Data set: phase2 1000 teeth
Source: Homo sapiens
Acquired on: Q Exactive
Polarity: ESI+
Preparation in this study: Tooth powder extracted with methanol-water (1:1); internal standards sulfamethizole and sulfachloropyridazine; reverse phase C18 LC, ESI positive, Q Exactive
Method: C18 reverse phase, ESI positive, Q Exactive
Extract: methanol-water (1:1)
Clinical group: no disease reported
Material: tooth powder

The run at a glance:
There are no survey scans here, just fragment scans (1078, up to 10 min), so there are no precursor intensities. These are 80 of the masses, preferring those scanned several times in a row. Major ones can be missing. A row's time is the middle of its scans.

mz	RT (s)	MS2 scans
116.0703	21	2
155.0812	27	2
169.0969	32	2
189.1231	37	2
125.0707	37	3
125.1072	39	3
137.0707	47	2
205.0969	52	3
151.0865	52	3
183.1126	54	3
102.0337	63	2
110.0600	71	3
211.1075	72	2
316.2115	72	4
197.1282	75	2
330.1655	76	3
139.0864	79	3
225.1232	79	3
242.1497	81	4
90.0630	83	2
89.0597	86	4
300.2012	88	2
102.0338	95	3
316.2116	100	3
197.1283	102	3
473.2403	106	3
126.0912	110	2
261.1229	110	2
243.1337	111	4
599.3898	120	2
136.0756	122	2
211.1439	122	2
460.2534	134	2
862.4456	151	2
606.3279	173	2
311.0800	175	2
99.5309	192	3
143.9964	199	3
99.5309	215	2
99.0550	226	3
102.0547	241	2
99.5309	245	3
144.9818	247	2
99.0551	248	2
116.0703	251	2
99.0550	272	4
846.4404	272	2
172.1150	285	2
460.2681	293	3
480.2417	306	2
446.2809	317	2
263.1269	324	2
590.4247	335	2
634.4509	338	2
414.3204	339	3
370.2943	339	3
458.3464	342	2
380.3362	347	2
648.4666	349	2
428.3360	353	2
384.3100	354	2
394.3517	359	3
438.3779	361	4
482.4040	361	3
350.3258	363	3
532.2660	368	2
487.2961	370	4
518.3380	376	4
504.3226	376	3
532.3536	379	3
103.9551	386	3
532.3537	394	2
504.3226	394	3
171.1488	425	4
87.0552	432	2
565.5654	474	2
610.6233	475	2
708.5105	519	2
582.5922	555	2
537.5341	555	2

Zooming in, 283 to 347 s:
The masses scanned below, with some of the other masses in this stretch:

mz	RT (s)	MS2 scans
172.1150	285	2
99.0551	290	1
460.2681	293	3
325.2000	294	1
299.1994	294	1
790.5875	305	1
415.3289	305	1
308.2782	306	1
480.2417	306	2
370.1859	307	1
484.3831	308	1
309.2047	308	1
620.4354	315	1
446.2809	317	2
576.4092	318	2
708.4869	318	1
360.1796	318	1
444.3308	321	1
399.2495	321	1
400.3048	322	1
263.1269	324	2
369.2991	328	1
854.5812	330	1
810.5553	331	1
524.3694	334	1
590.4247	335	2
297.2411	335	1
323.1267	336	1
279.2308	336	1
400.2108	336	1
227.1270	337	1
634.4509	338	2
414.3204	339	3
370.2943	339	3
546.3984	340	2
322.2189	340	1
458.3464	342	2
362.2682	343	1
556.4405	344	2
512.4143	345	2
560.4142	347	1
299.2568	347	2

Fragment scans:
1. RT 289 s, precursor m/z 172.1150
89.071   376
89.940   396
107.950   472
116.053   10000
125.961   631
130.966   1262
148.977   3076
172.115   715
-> The ion is C9H18NS+. A better scan would help confirm this.
Structure candidates for C9H17NS [M+H]+, most likely first:
0.08 CC1=NC(CC(C)C)SC1C
0.03 CCC(C)CCCCN=C=S (in silico)
0.89 other

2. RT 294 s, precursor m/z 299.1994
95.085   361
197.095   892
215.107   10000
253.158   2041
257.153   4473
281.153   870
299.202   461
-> Assigned product ions: 257.153 C17H21O2+, 215.107 C14H15O2+. Best ion formula, uncertain: C20H27O2+.

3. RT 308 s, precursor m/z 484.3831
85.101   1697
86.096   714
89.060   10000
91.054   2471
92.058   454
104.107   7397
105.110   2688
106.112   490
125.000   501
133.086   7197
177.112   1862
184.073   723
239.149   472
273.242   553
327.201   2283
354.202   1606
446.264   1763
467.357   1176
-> Peaks explained: 133.086 C6H13O3+, 91.054 C7H7+, 89.060 C4H9O2+. The ion is C24H54NO8+. Class: Organooxygen compounds.

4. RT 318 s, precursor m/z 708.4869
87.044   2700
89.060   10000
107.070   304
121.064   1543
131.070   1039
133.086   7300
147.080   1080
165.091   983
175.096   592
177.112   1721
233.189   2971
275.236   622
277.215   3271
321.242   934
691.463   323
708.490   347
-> Assigned ions: 277.215 C18H29O2+, 133.086 C6H13O3+, 89.060 C4H9O2+. Tentatively Octoxynol-11, CC(C)(C)CC(C)(C)c1ccc(OCCOCCOCCOCCOCCOCCOCCOCCOCCOCCOCCO)cc1 (C36H66O12, [M+NH4]+).
Structure candidates for C36H66O12 [M+NH4]+, most likely first:
0.58 Octoxynol-11, CC(C)(C)CC(C)(C)c1ccc(OCCOCCOCCOCCOCCOCCOCCOCCOCCOCCOCCO)cc1
0.08 CCCCCCCCc1ccc(OCCOCCOCCOCCOCCOCCOCCOCCOCCOCCOCCO)cc1
0.34 other

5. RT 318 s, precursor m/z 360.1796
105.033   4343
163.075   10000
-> Fragments: 163.075 C10H11O2+, 105.033 C7H5O+. The ion is C20H26NO5+. Class: Benzene and substituted derivatives.

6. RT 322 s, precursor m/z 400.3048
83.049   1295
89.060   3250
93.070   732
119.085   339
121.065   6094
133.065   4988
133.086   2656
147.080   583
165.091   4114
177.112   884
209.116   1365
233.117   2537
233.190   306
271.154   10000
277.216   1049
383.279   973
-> Fragment formulas: 271.154 C14H23O5+, 165.091 C10H13O2+, 133.065 C9H9O+, 121.065 C8H9O+. The ion is C22H42NO5+. Class: Benzene and substituted derivatives.

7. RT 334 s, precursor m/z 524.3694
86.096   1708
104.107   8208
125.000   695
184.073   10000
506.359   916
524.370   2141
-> Fragments: 506.359 C26H53NO6P+, 184.073 C5H15NO4P+, 104.107 C5H14NO+, 86.096 C5H12N+. lysophosphatidylcholine; LPC 18:0; C26H54NO7P; [M+H]+.

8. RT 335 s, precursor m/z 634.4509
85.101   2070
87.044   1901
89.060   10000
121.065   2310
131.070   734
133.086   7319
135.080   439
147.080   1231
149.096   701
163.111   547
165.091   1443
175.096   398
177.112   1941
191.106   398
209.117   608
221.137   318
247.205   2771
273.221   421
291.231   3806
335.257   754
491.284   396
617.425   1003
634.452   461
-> Assigned product ions: 291.231 C19H31O2+, 133.086 C6H13O3+, 89.060 C4H9O2+. C33H60O10, seen as [M+NH4]+. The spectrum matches Nonoxynol-9, CCCCCCCCCc1ccc(OCCOCCOCCOCCOCCOCCOCCOCCOCCO)cc1 (MSI level 2). (Phenol ethers)

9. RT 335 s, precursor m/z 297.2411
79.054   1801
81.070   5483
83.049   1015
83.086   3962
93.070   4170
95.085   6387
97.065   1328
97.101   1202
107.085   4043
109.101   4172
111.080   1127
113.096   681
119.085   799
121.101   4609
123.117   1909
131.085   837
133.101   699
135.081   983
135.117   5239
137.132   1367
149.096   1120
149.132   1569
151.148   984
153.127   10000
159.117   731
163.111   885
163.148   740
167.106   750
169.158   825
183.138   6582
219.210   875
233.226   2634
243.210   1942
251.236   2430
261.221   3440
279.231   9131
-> Fragments: 279.231 C18H31O2+, 183.138 C11H19O2+, 153.127 C10H17O+. The ion is C18H33O3+.

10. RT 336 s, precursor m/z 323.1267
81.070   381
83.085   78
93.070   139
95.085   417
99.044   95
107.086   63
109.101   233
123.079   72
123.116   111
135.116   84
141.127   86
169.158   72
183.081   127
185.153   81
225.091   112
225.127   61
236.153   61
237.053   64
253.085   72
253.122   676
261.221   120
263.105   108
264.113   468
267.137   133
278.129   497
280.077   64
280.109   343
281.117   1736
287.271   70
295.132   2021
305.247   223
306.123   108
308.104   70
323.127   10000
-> Peaks explained: 295.132 C19H19O3+, 281.117 C18H17O3+, 253.122 C17H17O2+, 95.085 C7H11+. The ion is C20H19O4+.

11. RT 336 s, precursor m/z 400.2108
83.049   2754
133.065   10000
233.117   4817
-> Fragments: 233.117 C14H17O3+, 133.065 C9H9O+, 83.049 C5H7O+. C23H30NO5+; most likely C23H26O5 as [M+NH4]+. No structure assigned. Class: Benzene and substituted derivatives.

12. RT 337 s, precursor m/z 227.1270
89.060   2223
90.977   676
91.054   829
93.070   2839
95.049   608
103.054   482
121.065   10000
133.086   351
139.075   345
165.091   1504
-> Assigned ions: 165.091 C10H13O2+, 121.065 C8H9O+, 95.049 C6H7O+, 93.070 C7H9+, 91.054 C7H7+, 89.060 C4H9O2+. The ion is C12H19O4+. Class: Phenol ethers.

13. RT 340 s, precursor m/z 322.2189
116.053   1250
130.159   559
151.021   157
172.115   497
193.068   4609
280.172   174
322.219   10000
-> Fragments: 193.068 C11H13OS+, 130.159 C8H20N+, 116.053 C5H10NS+. C19H32NOS+; most likely C19H31NOS as [M+H]+. No structure assigned.

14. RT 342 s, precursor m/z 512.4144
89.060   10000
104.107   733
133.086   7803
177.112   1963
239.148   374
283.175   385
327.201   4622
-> Peaks explained: 327.201 C14H31O8+, 177.112 C8H17O4+, 133.086 C6H13O3+, 89.060 C4H9O2+. The ion is C26H58NO8+. Class: Organooxygen compounds.

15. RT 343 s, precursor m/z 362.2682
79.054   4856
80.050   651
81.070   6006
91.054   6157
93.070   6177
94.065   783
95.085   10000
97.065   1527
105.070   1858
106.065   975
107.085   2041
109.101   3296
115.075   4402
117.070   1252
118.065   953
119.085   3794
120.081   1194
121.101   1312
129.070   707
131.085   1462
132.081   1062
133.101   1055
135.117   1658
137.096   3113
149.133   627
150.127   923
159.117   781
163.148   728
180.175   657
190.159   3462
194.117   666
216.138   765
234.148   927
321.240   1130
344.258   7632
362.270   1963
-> Fragments: 344.258 C22H34NO2+, 95.085 C7H11+, 93.070 C7H9+, 91.054 C7H7+. The ion is C22H36NO3+.

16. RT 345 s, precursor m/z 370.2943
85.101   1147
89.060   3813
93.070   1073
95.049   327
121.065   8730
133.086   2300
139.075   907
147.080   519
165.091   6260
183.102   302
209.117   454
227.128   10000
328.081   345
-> Fragments: 227.128 C12H19O4+, 165.091 C10H13O2+, 121.065 C8H9O+. C21H40NO4+; most likely C21H36O4 as [M+NH4]+. No structure assigned. Class: Phenol ethers.
Structure candidates for C21H36O4 [M+NH4]+, most likely first:
0.29 CCCCCCC(C)(C)c1ccc(OCCOCCOCCO)cc1
0.71 other

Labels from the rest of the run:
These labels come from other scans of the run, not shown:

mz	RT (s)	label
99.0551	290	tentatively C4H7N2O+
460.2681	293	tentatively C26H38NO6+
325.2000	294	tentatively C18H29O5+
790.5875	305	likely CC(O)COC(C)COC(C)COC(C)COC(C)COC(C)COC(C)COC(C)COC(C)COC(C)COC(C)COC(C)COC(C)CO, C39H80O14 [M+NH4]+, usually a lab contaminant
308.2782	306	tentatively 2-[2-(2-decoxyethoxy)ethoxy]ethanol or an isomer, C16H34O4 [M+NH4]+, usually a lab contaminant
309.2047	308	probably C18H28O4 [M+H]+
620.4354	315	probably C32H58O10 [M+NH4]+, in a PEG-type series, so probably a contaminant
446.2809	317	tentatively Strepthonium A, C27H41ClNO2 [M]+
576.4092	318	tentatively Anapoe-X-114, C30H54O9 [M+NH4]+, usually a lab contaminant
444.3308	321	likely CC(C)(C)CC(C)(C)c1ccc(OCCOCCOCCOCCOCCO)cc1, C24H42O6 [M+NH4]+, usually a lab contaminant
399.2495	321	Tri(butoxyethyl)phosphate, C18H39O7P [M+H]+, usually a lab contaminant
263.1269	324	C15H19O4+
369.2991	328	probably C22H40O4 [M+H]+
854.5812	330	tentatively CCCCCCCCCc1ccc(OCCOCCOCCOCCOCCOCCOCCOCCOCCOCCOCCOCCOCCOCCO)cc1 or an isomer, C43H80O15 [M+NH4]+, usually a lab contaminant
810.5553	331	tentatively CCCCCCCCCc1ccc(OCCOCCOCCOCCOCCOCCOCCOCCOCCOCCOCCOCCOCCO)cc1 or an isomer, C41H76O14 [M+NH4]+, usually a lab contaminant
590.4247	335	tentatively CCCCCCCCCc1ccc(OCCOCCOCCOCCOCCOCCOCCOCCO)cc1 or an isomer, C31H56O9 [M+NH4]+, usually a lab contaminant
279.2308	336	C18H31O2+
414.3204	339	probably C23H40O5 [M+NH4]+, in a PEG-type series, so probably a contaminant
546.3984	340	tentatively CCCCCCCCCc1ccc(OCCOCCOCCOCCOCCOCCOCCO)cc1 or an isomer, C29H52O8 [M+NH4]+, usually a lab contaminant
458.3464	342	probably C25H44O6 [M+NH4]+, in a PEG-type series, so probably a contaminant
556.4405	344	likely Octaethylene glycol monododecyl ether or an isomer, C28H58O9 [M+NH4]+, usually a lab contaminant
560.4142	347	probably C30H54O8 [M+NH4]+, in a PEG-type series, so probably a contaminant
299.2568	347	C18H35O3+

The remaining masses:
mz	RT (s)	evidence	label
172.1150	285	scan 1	probably C9H18NS+
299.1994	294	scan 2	tentatively C20H27O2+
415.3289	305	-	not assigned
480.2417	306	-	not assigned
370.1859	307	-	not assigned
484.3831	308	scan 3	C24H54NO8+
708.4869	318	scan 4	tentatively Octoxynol-11, C36H66O12 [M+NH4]+, usually a lab contaminant
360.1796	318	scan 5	C20H26NO5+
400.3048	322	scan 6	C22H42NO5+, in a PEG-type series, so probably a contaminant
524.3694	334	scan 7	LPC 18:0, C26H54NO7P [M+H]+
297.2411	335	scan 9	C18H33O3+
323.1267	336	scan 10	C20H19O4+
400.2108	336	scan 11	probably C23H26O5 [M+NH4]+
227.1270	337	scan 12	C12H19O4+
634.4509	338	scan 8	putatively Nonoxynol-9, C33H60O10 [M+NH4]+, usually a lab contaminant
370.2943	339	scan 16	probably C21H36O4 [M+NH4]+, in a PEG-type series, so probably a contaminant
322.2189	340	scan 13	probably C19H31NOS [M+H]+
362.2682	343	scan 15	C22H36NO3+
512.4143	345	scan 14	C26H58NO8+, in a PEG-type series, so probably a contaminant